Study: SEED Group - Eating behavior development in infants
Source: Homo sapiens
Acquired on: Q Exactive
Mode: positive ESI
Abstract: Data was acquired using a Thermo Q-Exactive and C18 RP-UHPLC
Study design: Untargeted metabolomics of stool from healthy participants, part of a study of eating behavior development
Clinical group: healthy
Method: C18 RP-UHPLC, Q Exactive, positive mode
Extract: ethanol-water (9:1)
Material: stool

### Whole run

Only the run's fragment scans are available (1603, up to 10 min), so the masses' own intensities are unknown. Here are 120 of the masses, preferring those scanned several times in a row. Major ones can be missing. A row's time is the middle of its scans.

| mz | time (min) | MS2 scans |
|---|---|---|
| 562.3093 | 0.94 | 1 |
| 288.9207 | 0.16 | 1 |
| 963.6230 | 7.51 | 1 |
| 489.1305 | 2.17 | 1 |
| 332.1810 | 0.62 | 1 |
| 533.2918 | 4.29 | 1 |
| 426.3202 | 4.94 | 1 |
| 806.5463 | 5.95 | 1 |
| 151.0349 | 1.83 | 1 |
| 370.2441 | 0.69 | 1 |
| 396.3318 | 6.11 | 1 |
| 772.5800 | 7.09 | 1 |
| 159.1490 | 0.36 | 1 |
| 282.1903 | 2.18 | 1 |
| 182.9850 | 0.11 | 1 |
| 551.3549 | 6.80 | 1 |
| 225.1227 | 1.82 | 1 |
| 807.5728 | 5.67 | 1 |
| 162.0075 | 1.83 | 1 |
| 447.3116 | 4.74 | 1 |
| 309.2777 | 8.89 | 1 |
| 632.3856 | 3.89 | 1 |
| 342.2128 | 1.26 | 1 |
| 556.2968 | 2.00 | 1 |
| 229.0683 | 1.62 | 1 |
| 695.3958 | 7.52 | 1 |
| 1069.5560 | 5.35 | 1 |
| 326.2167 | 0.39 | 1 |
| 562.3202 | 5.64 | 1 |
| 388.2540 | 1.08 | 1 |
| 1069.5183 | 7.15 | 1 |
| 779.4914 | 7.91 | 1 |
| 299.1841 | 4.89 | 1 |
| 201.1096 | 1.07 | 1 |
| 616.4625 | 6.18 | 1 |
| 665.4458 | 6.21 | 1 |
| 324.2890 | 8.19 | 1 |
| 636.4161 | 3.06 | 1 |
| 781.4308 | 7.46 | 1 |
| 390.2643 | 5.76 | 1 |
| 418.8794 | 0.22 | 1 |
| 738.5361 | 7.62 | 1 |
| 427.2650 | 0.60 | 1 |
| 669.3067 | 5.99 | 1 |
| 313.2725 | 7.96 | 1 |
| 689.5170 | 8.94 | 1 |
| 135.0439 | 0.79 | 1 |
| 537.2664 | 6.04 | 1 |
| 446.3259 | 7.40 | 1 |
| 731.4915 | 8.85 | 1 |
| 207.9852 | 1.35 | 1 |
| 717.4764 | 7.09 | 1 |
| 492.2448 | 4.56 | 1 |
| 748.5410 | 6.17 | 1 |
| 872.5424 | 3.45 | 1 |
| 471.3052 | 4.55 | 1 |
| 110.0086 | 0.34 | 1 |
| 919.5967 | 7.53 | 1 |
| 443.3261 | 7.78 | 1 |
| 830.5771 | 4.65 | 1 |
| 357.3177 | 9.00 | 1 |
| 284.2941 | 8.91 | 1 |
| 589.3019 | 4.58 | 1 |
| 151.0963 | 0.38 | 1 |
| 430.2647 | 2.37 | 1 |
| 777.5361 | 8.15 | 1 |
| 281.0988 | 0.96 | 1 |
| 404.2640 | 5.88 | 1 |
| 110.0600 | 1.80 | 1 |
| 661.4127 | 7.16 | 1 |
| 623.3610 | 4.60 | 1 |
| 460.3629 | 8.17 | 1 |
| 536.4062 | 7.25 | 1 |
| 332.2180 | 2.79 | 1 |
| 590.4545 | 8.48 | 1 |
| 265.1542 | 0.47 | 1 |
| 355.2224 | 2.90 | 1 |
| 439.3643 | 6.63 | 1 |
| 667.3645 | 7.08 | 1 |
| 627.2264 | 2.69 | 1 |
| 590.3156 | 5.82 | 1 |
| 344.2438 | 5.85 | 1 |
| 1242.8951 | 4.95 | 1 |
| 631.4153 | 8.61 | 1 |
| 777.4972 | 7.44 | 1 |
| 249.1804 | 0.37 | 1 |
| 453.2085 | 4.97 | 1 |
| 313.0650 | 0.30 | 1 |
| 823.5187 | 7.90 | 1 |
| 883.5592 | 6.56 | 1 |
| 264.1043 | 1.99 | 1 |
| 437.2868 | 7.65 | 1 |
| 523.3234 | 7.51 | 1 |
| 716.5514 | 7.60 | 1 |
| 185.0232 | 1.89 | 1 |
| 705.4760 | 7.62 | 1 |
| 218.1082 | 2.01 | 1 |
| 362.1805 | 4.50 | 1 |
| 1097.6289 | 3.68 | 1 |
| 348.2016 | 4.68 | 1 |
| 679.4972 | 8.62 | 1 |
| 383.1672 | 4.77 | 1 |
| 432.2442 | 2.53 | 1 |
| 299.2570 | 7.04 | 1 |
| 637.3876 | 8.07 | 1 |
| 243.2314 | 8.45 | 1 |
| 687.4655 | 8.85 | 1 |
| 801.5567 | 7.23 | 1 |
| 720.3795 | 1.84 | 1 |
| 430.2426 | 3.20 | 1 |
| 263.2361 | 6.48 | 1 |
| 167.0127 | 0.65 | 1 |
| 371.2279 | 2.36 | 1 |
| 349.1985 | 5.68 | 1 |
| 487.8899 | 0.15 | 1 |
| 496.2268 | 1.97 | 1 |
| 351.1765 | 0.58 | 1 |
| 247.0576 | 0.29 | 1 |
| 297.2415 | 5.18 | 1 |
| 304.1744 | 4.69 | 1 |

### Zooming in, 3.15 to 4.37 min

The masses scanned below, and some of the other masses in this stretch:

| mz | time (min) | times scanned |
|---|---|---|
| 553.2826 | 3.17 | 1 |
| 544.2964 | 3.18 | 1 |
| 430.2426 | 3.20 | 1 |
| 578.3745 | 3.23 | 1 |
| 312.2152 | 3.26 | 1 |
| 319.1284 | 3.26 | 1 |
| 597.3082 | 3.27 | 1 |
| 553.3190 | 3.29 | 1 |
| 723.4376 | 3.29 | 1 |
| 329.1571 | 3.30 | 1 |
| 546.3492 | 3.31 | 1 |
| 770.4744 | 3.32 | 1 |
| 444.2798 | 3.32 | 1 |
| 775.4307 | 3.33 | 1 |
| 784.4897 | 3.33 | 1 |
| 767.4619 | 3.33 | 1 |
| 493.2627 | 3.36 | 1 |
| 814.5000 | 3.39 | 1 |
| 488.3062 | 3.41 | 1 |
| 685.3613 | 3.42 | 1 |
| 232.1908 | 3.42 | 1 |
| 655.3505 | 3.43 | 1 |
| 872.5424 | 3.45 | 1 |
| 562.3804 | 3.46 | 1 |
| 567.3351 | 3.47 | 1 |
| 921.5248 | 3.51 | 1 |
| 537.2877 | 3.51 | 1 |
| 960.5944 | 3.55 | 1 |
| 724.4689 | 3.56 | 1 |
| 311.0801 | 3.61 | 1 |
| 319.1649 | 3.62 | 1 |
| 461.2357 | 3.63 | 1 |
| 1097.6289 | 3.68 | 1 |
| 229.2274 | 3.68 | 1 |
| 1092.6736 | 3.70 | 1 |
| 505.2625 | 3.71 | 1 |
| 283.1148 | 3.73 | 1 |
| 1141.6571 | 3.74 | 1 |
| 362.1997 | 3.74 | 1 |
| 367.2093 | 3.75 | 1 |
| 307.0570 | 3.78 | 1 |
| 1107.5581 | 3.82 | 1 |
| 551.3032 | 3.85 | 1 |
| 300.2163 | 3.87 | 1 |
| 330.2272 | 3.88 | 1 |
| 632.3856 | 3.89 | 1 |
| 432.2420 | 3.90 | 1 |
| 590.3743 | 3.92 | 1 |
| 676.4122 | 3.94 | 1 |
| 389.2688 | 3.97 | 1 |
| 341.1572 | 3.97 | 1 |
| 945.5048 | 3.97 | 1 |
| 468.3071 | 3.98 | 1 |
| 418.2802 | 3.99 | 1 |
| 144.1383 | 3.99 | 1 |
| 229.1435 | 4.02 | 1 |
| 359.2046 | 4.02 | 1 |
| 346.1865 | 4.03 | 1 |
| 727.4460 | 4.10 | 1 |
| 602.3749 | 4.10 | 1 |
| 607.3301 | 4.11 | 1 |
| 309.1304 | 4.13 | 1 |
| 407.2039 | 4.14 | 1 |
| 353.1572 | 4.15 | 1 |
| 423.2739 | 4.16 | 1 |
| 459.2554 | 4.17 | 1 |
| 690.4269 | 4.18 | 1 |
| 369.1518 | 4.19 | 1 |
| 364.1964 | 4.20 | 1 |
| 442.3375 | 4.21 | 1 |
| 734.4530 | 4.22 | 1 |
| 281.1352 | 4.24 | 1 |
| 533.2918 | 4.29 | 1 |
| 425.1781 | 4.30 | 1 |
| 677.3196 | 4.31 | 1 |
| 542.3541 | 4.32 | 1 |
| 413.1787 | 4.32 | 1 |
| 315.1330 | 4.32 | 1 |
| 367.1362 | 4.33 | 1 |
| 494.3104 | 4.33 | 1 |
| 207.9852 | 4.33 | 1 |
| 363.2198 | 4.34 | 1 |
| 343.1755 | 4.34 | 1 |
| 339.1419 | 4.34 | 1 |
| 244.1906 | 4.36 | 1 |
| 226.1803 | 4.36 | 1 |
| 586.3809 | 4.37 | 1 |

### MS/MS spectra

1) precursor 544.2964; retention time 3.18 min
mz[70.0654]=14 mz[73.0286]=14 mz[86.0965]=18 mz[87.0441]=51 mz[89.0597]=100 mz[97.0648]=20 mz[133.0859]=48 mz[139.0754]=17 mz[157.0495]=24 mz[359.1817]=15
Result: Low-mass fragments fit 89.0597 C4H9O2+, 87.0441 C4H7O2+, 86.0965 C5H12N+, 73.0286 C3H5O2+, 70.0654 C4H8N+. Often a marker: 89.0597 (polyethylene glycol unit), 86.0965 (leucine or isoleucine immonium); isomers are possible. No confident formula. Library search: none.

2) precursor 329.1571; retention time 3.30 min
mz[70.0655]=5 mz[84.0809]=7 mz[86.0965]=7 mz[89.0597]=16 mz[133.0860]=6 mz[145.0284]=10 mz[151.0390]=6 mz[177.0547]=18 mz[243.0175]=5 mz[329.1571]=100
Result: Low-mass fragments fit 89.0597 C4H9O2+, 86.0965 C5H12N+, 84.0809 C5H10N+, 70.0655 C4H8N+. Often a marker: 89.0597 (polyethylene glycol unit), 86.0965 (leucine or isoleucine immonium), 84.0809 (lysine or pipecolate immonium); isomers are possible. No confident formula. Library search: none.

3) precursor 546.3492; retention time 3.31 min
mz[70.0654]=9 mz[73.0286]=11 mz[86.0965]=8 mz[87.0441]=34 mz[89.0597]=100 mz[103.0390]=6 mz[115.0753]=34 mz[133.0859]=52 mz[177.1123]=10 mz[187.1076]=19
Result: [M+NH4]+ of C24H48O12; best candidate, uncertain: C=COCCOCCOCCOCCOCCOCCOCCOCCOCCOCCOCCO.
Ranked candidates for C24H48O12 [M+NH4]+: C=COCCOCCOCCOCCOCCOCCOCCOCCOCCOCCOCCO, p=52%; something else, p=48%
Fragment ions: 73.0286 C3H5O2+; 87.0441 C4H7O2+; 89.0597 C4H9O2+; 103.0390 C4H7O3+; 115.0753 C6H11O2+; 177.1123 C8H17O4+

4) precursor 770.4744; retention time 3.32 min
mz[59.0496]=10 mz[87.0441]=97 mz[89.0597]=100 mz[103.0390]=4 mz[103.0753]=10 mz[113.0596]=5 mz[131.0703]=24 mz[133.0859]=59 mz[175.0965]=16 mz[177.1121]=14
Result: Tentative composition C33H72NO18+.
Fragment ions: 59.0496 C3H7O+; 87.0441 C4H7O2+; 89.0597 C4H9O2+; 103.0390 C4H7O3+; 103.0753 C5H11O2+; 113.0596 C6H9O2+; 131.0703 C6H11O3+; 175.0965 C8H15O4+; 177.1121 C8H17O4+

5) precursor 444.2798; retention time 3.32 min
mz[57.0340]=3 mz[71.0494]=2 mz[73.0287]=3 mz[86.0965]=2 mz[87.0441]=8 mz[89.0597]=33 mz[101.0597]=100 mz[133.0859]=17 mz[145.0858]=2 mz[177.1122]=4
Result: Likely formula C19H38O10 ([M+NH4]+, ion C19H42NO10+).
Fragment ions: 87.0441 C4H7O2+; 89.0597 C4H9O2+; 101.0597 C5H9O2+; 177.1122 C8H17O4+

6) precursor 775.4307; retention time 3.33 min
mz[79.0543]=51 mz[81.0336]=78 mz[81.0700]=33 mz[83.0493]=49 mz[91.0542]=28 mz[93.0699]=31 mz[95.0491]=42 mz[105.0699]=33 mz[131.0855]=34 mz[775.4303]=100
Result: Low-mass fragments fit 131.0855 C10H11+, 105.0699 C8H9+, 93.0699 C7H9+, 91.0542 C7H7+, 81.0700 C6H9+, 79.0543 C6H7+. Often a marker: 91.0542 (benzyl or tropylium); isomers are possible. No confident formula. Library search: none.

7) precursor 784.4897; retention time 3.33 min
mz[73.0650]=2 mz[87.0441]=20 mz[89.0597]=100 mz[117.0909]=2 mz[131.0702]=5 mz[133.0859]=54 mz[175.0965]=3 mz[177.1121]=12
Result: Likely HO-PEG17-OH, OCCOCCOCCOCCOCCOCCOCCOCCOCCOCCOCCOCCOCCOCCOCCOCCOCCO (C34H70O18, [M+NH4]+).
Ranked candidates for C34H70O18 [M+NH4]+: HO-PEG17-OH, OCCOCCOCCOCCOCCOCCOCCOCCOCCOCCOCCOCCOCCOCCOCCOCCOCCO, p=87%; something else, p=13%
Fragment ions: 87.0441 C4H7O2+; 89.0597 C4H9O2+ (piece *CCOCCO); 131.0702 C6H11O3+; 177.1121 C8H17O4+ (piece *CCOCCOCCOCCO)

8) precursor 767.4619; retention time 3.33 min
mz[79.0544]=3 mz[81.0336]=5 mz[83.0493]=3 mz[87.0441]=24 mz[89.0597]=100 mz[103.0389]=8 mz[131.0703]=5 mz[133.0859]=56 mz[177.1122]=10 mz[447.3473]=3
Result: Appears at about the same time as scan 7, and together they fit one molecule, C34H70O18, as [M+NH4]+ there and [M+H]+ here. Likely HO-PEG17-OH, OCCOCCOCCOCCOCCOCCOCCOCCOCCOCCOCCOCCOCCOCCOCCOCCOCCO (C34H70O18, [M+H]+).
Ranked candidates for C34H70O18 [M+H]+: HO-PEG17-OH, OCCOCCOCCOCCOCCOCCOCCOCCOCCOCCOCCOCCOCCOCCOCCOCCOCCO, p=79%; something else, p=21%
Fragment ions: 81.0336 C5H5O+; 87.0441 C4H7O2+; 89.0597 C4H9O2+ (piece *CCOCCO); 103.0389 C4H7O3+; 131.0703 C6H11O3+; 177.1122 C8H17O4+ (piece *CCOCCOCCOCCO)

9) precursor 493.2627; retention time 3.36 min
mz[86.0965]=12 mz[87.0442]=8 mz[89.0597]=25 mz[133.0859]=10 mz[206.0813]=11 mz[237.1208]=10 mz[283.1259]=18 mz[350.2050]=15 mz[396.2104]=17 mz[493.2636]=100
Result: Tentative composition C22H38N4NaO7+.
Fragment ions: 86.0965 C5H12N+; 87.0442 C4H7O2+; 89.0597 C4H9O2+; 206.0813 C11H12NO3+; 237.1208 C10H18N2NaO3+; 350.2050 C16H29N3NaO4+; 493.2636 C22H38N4NaO7+ (precursor)

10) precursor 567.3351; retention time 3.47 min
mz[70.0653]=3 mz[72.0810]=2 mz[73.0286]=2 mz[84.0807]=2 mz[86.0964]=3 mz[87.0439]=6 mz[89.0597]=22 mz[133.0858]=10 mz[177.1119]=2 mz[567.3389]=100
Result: Low-mass fragments fit 89.0597 C4H9O2+, 87.0439 C4H7O2+, 86.0964 C5H12N+, 84.0807 C5H10N+, 73.0286 C3H5O2+, 72.0810 C4H10N+, 70.0653 C4H8N+. Often a marker: 89.0597 (polyethylene glycol unit); isomers are possible. No confident formula. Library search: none.

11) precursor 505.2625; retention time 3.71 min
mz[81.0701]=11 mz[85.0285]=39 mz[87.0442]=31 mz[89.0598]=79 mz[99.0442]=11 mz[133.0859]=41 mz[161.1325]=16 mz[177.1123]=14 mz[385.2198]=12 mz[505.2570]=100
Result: Low-mass fragments fit 161.1325 C12H17+, 99.0442 C5H7O2+, 89.0598 C4H9O2+, 87.0442 C4H7O2+, 85.0285 C4H5O2+, 81.0701 C6H9+. Often a marker: 89.0598 (polyethylene glycol unit); isomers are possible. No confident formula. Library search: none.

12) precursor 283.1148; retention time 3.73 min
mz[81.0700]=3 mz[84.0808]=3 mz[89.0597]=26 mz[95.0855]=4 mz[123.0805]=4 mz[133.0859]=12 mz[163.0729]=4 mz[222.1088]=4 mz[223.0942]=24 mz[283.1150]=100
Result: Mass differences fit C2H4O2 to 223.0942. Low-mass fragments fit 95.0855 C7H11+, 89.0597 C4H9O2+, 84.0808 C5H10N+, 81.0700 C6H9+. Often a marker: 89.0597 (polyethylene glycol unit); isomers are possible. No confident formula. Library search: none.

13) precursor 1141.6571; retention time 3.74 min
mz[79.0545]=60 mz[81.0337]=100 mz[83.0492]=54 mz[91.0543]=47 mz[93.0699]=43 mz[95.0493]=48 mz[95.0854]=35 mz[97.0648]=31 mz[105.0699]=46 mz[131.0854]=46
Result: [M+Na]+ of C50H102O26; best candidate, uncertain: OCCOCCOCCOCCOCCOCCOCCOCCOCCOCCOCCOCCOCCOCCOCCOCCOCCOCCOCCOCCOCCOCCOCCOCCOCCO. This ion alone may not settle the call.
Fragment ions: 79.0545 C6H7+; 81.0337 C5H5O+; 83.0492 C5H7O+; 91.0543 C7H7+; 93.0699 C7H9+; 95.0493 C6H7O+; 95.0854 C7H11+; 97.0648 C6H9O+; 105.0699 C8H9+; 131.0854 C10H11+

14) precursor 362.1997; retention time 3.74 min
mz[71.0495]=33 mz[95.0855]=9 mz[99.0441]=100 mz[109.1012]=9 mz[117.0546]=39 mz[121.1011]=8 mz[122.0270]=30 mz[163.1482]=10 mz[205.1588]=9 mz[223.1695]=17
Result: Likely formula C17H31NO5S ([M+H]+, ion C17H32NO5S+).
Fragment ions: 71.0495 C4H7O+; 95.0855 C7H11+; 99.0441 C5H7O2+; 109.1012 C8H13+; 117.0546 C5H9O3+; 121.1011 C9H13+; 122.0270 C3H8NO2S+; 163.1482 C12H19+; 205.1588 C14H21O+; 223.1695 C14H23O2+

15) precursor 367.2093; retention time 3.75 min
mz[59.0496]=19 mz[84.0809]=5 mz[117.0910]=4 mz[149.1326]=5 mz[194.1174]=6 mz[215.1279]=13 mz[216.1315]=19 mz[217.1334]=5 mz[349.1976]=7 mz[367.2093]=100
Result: Low-mass fragments fit 149.1326 C11H17+, 84.0809 C5H10N+, 59.0496 C3H7O+. Often a marker: 84.0809 (lysine or pipecolate immonium); isomers are possible. No confident formula. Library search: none.

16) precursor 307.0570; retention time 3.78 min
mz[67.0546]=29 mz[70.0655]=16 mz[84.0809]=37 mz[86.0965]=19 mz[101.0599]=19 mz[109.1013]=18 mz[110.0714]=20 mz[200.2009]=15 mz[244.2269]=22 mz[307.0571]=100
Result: Low-mass fragments fit 109.1013 C8H13+, 101.0599 C5H9O2+, 86.0965 C5H12N+, 84.0809 C5H10N+, 70.0655 C4H8N+, 67.0546 C5H7+. Often a marker: 86.0965 (leucine or isoleucine immonium), 84.0809 (lysine or pipecolate immonium), 70.0655 (proline immonium); isomers are possible. No confident formula. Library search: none.

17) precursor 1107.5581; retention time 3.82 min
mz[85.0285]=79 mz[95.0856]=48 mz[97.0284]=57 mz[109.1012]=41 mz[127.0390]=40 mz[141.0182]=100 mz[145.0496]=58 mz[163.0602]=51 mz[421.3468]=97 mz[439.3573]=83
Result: [M+H]+ of C53H86O24; a weak lead is CC1(C)CC2C3=CCC4C5(C)CCC(OC6OC(C(=O)O)C(O)C(O)C6OC6OC(CO)C(O)C(O)C6OC6OC(CO)C(O)C(O)C6O)C(C)(CO)C5CCC4(C)C3(C)CCC2(C)C(OC2OCC(O)C(O)C2O)C1O or something close to it. Class: Prenol lipids.
Fragment ions: 85.0285 C4H5O2+; 95.0856 C7H11+; 97.0284 C5H5O2+; 109.1012 C8H13+; 127.0390 C6H7O3+; 141.0182 C6H5O4+; 145.0496 C6H9O4+; 163.0602 C6H11O5+; 421.3468 C30H45O+; 439.3573 C30H47O2+

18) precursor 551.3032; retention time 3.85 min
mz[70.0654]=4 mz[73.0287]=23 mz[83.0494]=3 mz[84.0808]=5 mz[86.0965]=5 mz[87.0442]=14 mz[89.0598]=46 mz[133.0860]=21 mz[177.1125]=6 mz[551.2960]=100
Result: Low-mass fragments fit 89.0598 C4H9O2+, 87.0442 C4H7O2+, 86.0965 C5H12N+, 84.0808 C5H10N+, 83.0494 C5H7O+, 73.0287 C3H5O2+, 70.0654 C4H8N+. Often a marker: 89.0598 (polyethylene glycol unit); isomers are possible. No confident formula. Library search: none.

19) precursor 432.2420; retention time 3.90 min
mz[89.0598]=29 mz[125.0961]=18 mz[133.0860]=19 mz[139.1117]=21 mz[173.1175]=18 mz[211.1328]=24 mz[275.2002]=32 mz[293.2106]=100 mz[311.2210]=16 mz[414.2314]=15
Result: Tentative composition C21H38NO6S+.
Fragment ions: 125.0961 C8H13O+; 139.1117 C9H15O+; 173.1175 C9H17O3+; 211.1328 C12H19O3+; 275.2002 C18H27O2+; 293.2106 C18H29O3+; 311.2210 C18H31O4+; 414.2314 C21H36NO5S+ loss of H2O

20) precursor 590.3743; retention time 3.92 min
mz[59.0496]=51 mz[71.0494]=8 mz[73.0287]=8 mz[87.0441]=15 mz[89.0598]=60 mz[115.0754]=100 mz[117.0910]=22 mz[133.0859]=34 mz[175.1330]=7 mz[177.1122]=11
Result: Tentative composition C26H56NO13+.
Ranked candidates for C26H52O13 [M+NH4]+: C=COCCOCCOCCOCCOCCOCCOCCOCCOCCOCCOCCOCCO, p=34%; CC(C)(C)OC(=O)COCCOCCOCCOCCOCCOCCOCCOCCOCCOCCO, p=4%; something else, p=62%
Fragment ions: 59.0496 C3H7O+; 71.0494 C4H7O+; 73.0287 C3H5O2+; 87.0441 C4H7O2+; 89.0598 C4H9O2+; 115.0754 C6H11O2+; 117.0910 C6H13O2+; 175.1330 C9H19O3+; 177.1122 C8H17O4+

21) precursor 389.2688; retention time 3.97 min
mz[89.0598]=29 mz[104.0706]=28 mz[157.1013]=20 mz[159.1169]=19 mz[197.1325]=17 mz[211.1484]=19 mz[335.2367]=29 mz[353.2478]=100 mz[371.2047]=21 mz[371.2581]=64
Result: Likely formula C24H40O6 ([M+H-2H2O]+, ion C24H37O4+). Class: Steroids and steroid derivatives.
Ranked candidates: 3beta,7alpha,12alpha-Trihydroxychol-5-en-24-oic Acid, CC(CCC(=O)O)C1CCC2C3C(O)C=C4CC(O)CCC4(C)C3CC(O)C12C as [M+H-H2O]+, p=11%; CC(CCC(=O)O)C1CCC2C3C(O)C(O)C4CC(O)CCC4(C)C3CC(O)C12C as [M+H-2H2O]+, p=5%; CC(CCC(=O)O)C1CCC2C3C(=O)C(O)C4CC(O)CCC4(C)C3CCC12C as [M+H-H2O]+, p=4%; something else, p=80%
Fragment ions: 157.1013 C12H13+; 159.1169 C12H15+; 197.1325 C15H17+; 211.1484 C16H19+; 335.2367 C24H31O+ loss of 3 H2O; 353.2478 C24H33O2+ loss of 2 H2O; 371.2581 C24H35O3+ loss of H2O

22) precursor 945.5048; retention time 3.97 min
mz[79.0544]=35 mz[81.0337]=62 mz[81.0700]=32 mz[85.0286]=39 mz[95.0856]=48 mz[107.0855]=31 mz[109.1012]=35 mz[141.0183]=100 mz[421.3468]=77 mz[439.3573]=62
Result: Likely formula C47H76O19 ([M+H]+, ion C47H77O19+).
Ranked candidates for C47H76O19 [M+H]+: Kudzusaponin SA2, CC1(C)CC2C3=CCC4C5(C)CCC(OC6OC(C(=O)O)C(O)C(O)C6OC6OC(CO)C(O)C(O)C6O)C(C)(CO)C5CCC4(C)C3(C)CCC2(C)C(OC2OCC(O)C(O)C2O)C1O, p=15%; something else, p=85%
Fragment ions: 79.0544 C6H7+; 81.0337 C5H5O+; 81.0700 C6H9+; 85.0286 C4H5O2+; 95.0856 C7H11+; 107.0855 C8H11+; 109.1012 C8H13+; 141.0183 C6H5O4+; 421.3468 C30H45O+; 439.3573 C30H47O2+

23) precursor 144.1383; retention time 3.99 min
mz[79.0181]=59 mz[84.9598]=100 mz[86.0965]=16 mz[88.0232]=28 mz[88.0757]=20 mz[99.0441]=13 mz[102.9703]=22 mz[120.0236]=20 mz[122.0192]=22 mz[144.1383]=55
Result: Likely formula C8H17NO ([M+H]+, ion C8H18NO+). Some main peaks are unassigned, so the spectrum may be mixed.

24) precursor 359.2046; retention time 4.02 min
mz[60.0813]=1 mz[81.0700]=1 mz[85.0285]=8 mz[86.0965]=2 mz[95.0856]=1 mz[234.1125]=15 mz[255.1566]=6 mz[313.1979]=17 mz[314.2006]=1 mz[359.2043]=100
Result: Low-mass fragments fit 95.0856 C7H11+, 86.0965 C5H12N+, 85.0285 C4H5O2+, 81.0700 C6H9+, 60.0813 C3H10N+. Often a marker: 85.0285 (the acylcarnitine marker); isomers are possible. No confident formula. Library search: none.

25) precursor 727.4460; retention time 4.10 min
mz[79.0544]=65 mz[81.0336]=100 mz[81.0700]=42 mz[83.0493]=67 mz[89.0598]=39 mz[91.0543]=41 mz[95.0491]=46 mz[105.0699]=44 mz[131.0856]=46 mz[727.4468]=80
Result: Low-mass fragments fit 131.0856 C10H11+, 105.0699 C8H9+, 91.0543 C7H7+, 89.0598 C4H9O2+, 81.0700 C6H9+, 79.0544 C6H7+. Often a marker: 91.0543 (benzyl or tropylium), 89.0598 (polyethylene glycol unit); isomers are possible. Candidate ion formulas, none certain: C35H67O15+ 0.33. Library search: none.

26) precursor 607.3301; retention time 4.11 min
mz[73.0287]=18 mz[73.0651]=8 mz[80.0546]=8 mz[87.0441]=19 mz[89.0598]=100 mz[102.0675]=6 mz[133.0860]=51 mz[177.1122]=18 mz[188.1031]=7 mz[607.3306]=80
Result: Tentative composition C29H51O13+. A better scan would help confirm this.
Ranked candidates for C29H50O13 [M+H]+: O=Cc1ccc(OCCOCCOCCOCCOCCOCCOCCOCCOCCOCCOCCO)cc1, p=15%; something else, p=85%
Fragment ions: 73.0287 C3H5O2+; 73.0651 C4H9O+; 87.0441 C4H7O2+; 89.0598 C4H9O2+; 177.1122 C8H17O4+; 607.3306 C29H51O13+ (precursor)

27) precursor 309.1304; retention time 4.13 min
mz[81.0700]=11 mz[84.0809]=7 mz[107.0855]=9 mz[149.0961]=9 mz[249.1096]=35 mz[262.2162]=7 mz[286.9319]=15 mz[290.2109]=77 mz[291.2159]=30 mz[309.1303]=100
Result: Likely formula C14H22O6 ([M+Na]+, ion C14H22NaO6+).

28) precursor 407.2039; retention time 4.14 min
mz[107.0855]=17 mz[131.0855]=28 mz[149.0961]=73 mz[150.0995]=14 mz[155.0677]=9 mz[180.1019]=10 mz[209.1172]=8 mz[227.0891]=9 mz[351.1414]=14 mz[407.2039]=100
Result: Likely formula C20H32O7 ([M+Na]+, ion C20H32NaO7+).
Fragment ions: 107.0855 C8H11+; 131.0855 C10H11+; 149.0961 C10H13O+; 155.0677 C6H12NaO3+; 209.1172 C12H17O3+; 227.0891 C9H16NaO5+; 351.1414 C16H24NaO7+ loss of C4H8; 407.2039 C20H32NaO7+ (precursor)

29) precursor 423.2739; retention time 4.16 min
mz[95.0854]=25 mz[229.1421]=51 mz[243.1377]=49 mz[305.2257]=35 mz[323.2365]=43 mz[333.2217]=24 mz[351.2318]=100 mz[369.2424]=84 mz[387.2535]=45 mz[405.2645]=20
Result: Mass differences fit H2O to 405.2645, 2 H2O to 387.2535, 3 H2O to 369.2424. Low-mass fragments fit 95.0854 C7H11+. No confident formula. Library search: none.

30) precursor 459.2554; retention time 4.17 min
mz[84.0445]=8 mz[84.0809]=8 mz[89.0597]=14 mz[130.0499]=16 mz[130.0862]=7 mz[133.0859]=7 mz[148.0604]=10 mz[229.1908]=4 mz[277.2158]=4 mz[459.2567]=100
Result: Low-mass fragments fit 130.0499 C5H8NO3+, 89.0597 C4H9O2+, 84.0809 C5H10N+, 84.0445 C4H6NO+. Often a marker: 89.0597 (polyethylene glycol unit), 84.0809 (lysine or pipecolate immonium), 84.0445 (glutamate or glutamine fragment); isomers are possible. No confident formula. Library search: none.

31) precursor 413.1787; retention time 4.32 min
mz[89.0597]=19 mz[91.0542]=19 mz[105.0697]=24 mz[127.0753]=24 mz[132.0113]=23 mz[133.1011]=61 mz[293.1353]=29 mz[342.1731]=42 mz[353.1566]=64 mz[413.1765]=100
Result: Mass differences fit C2H4O2 to 353.1566. Low-mass fragments fit 105.0697 C8H9+, 91.0542 C7H7+, 89.0597 C4H9O2+. Often a marker: 91.0542 (benzyl or tropylium), 89.0597 (polyethylene glycol unit); isomers are possible. No confident formula. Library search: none.

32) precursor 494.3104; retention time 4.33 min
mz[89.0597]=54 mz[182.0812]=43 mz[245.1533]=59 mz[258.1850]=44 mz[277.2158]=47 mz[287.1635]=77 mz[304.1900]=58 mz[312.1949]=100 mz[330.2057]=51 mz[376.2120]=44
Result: Likely formula C27H43NO7 ([M+H]+, ion C27H44NO7+).
Fragment ions: 182.0812 C9H12NO3+; 245.1533 C16H21O2+; 258.1850 C17H24NO+; 277.2158 C18H29O2+; 287.1635 C18H23O3+; 304.1900 C18H26NO3+; 312.1949 C17H28O5+•; 330.2057 C20H28NO3+; 376.2120 C21H30NO5+

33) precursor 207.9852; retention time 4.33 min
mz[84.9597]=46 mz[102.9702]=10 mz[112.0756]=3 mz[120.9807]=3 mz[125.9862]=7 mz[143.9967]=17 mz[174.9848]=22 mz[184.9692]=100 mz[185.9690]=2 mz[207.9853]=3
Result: Likely inorganic or metal-containing ion.

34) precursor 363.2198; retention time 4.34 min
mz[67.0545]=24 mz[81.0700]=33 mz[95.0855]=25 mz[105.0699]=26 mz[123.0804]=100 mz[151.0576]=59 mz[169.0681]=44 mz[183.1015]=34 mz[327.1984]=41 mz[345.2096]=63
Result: Likely formula C17H28O7 ([M+NH4]+, ion C17H32NO7+). The selected precursor is its M+1 isotope peak.

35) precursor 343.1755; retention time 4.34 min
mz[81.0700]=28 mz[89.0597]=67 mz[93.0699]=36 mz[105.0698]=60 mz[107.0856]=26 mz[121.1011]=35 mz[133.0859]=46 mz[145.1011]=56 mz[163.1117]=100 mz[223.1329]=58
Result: Mass differences fit C6H12O6 to 163.1117. Low-mass fragments fit 145.1011 C11H13+, 121.1011 C9H13+, 107.0856 C8H11+, 105.0698 C8H9+, 93.0699 C7H9+, 89.0597 C4H9O2+, 81.0700 C6H9+. Often a marker: 89.0597 (polyethylene glycol unit); isomers are possible. No confident formula. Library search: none.

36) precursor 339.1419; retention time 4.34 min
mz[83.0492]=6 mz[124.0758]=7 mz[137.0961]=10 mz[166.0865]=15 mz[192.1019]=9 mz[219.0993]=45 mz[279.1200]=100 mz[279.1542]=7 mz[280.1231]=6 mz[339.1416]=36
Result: Likely formula C15H24O7 ([M+Na]+, ion C15H24NaO7+).
Ranked candidates for C15H24O7 [M+Na]+: CC(=O)OC(C)C1OC(OC(C)=O)C(C)C(OC(C)=O)C1C, p=9%; CC(=O)OC(C)C1OC(OC(C)=O)C(OC(C)=O)C(C)C1C, p=6%; CC(=O)OC1OC(C(C)C)C(C)C(OC(C)=O)C1OC(C)=O, p=5%; something else, p=80%
Fragment ions: 83.0492 C5H7O+; 137.0961 C9H13O+; 219.0993 C11H16NaO3+; 279.1200 C13H20NaO5+ loss of C2H4O2; 339.1416 C15H24NaO7+ (precursor)

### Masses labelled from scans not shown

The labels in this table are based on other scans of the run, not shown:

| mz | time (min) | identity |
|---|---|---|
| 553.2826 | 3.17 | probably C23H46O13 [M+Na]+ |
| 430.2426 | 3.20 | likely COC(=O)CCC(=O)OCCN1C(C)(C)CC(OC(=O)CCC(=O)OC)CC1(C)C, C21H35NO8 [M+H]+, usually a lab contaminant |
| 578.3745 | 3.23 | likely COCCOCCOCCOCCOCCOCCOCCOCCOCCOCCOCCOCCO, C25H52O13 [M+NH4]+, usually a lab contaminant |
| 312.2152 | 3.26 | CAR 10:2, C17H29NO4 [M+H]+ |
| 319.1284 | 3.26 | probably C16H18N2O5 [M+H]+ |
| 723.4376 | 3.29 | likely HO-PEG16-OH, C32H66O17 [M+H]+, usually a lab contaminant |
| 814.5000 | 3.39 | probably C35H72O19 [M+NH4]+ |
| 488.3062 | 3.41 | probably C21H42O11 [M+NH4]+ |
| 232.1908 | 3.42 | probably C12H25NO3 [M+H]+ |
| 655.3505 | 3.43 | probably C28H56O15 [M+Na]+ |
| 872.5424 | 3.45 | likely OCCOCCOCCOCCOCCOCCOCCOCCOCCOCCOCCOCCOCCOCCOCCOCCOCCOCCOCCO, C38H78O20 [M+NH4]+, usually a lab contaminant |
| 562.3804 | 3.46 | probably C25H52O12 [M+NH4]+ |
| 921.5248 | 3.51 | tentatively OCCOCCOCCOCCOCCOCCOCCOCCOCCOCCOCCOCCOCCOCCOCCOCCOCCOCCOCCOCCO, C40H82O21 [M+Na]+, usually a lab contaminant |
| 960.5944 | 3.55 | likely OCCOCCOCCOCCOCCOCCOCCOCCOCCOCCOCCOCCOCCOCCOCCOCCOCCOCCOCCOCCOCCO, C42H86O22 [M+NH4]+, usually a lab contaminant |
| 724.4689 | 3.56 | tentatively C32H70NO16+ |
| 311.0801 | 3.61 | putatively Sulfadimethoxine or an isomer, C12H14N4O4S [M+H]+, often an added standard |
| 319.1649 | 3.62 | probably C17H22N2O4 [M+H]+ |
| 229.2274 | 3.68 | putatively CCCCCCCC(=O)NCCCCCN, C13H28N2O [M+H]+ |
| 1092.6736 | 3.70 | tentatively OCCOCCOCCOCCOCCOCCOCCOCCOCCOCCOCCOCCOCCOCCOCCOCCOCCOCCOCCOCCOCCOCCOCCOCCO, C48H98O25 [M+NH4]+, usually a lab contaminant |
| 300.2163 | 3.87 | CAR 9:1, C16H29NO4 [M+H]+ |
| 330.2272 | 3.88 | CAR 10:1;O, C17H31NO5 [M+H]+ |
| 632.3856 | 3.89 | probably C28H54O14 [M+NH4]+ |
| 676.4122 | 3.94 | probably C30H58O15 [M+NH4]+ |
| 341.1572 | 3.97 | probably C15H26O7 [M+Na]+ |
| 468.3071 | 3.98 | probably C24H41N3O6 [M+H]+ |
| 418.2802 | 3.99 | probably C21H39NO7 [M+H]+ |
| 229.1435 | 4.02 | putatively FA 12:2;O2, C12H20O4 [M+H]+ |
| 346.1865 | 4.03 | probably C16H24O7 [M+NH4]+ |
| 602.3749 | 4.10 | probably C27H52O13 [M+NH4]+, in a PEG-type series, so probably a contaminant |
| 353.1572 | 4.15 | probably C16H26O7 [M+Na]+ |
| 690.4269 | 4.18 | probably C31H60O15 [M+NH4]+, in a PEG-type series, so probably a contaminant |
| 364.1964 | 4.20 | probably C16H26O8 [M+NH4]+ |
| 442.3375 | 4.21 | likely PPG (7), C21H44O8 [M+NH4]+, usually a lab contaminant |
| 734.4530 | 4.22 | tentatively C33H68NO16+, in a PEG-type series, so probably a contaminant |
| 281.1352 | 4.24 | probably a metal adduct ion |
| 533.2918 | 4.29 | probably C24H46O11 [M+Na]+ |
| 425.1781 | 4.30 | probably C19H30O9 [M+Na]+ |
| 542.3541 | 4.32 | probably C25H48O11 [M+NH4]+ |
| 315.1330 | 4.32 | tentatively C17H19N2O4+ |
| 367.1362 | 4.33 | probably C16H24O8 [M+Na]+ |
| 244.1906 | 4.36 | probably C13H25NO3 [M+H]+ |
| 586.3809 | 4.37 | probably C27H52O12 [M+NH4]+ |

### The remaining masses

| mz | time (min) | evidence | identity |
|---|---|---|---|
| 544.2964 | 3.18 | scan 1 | no label |
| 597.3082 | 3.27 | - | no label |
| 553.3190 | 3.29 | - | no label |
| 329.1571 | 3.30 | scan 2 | no label |
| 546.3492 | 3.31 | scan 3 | tentatively C=COCCOCCOCCOCCOCCOCCOCCOCCOCCOCCOCCO, C24H48O12 [M+NH4]+, usually a lab contaminant |
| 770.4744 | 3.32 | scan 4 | tentatively C33H72NO18+ |
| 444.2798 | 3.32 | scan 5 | probably C19H38O10 [M+NH4]+ |
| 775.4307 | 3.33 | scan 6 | no label |
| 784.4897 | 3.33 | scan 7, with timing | probably [M+NH4]+ of the molecule that gives 767.4619 (likely HO-PEG17-OH), usually a lab contaminant |
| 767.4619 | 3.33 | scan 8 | likely HO-PEG17-OH, C34H70O18 [M+H]+, usually a lab contaminant |
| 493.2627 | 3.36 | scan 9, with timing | tentatively C22H38N4NaO7+, though it may just be [M+Na]+ of the molecule that gives 488.3062 (C21H42O11) |
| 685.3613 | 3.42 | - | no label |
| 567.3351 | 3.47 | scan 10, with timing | probably [M+Na]+ of the molecule that gives 562.3804 (C25H52O12) |
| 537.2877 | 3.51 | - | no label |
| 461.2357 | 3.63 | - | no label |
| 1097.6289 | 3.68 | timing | probably [M+Na]+ of the molecule that gives 1092.6736 (C48H98O25), usually a lab contaminant |
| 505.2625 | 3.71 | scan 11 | no label |
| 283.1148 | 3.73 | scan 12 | no label |
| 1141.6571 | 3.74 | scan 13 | tentatively OCCOCCOCCOCCOCCOCCOCCOCCOCCOCCOCCOCCOCCOCCOCCOCCOCCOCCOCCOCCOCCOCCOCCOCCOCCO, C50H102O26 [M+Na]+, usually a lab contaminant |
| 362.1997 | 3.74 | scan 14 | probably C17H31NO5S [M+H]+ |
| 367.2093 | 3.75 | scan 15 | no label |
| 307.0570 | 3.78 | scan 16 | no label |
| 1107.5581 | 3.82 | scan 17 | tentatively CC1(C)CC2C3=CCC4C5(C)CCC(OC6OC(C(=O)O)C(O)C(O)C6OC6OC(CO)C(O)C(O)C6OC6OC(CO)C(O)C(O)C6O)C(C)(CO)C5CCC4(C)C3(C)CCC2(C)C(OC2OCC(O)C(O)C2O)C1O or an isomer, C53H86O24 [M+H]+ |
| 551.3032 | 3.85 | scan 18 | no label |
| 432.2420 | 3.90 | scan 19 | tentatively C21H38NO6S+ |
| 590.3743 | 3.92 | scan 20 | tentatively C26H56NO13+ |
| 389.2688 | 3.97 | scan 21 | probably C24H40O6 [M+H-2H2O]+ |
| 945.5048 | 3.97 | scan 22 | probably C47H76O19 [M+H]+ |
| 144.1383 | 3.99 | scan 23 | probably C8H17NO [M+H]+ (the spectrum may be mixed) |
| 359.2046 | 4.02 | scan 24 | no label |
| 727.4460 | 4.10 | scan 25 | no label |
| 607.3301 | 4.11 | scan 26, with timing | tentatively C29H51O13+, though it may just be [M+Na]+ of the molecule that gives 602.3749 (C27H52O13) |
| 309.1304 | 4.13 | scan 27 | probably C14H22O6 [M+Na]+ |
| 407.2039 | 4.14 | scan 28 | probably C20H32O7 [M+Na]+ |
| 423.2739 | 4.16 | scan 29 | no label |
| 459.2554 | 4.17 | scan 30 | no label |
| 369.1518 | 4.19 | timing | probably [M+Na]+ of the molecule that gives 364.1964 (C16H26O8) |
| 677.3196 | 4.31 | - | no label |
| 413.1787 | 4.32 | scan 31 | no label |
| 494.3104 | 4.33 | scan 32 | probably C27H43NO7 [M+H]+ |
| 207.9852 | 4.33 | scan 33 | probably an inorganic or metal-containing ion |
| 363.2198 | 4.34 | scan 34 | perhaps an isotope peak of C17H32NO7+ |
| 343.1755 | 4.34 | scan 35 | no label |
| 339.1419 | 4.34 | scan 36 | probably C15H24O7 [M+Na]+ |
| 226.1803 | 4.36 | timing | probably [M+H-H2O]+ of the molecule that gives 244.1906 (C13H25NO3) |

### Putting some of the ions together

- At 3.33 min, 2 masses probably come from one molecule, likely HO-PEG17-OH (C34H70O18), usually a lab contaminant: 767.4619 [M+H]+ and 784.4897 [M+NH4]+.
- At 3.46 min, 2 masses probably come from one molecule, C25H52O12: 562.3804 [M+NH4]+ and 567.3351 [M+Na]+.
- At 3.70 min, 2 masses probably come from one molecule, tentatively OCCOCCOCCOCCOCCOCCOCCOCCOCCOCCOCCOCCOCCOCCOCCOCCOCCOCCOCCOCCOCCOCCOCCOCCO (C48H98O25), usually a lab contaminant: 1092.6736 [M+NH4]+ and 1097.6289 [M+Na]+.
- At 4.20 min, 2 masses probably come from one molecule, C16H26O8: 364.1964 [M+NH4]+ and 369.1518 [M+Na]+.
- At 4.36 min, 2 masses probably come from one molecule, C13H25NO3: 244.1906 [M+H]+ and 226.1803 [M+H-H2O]+.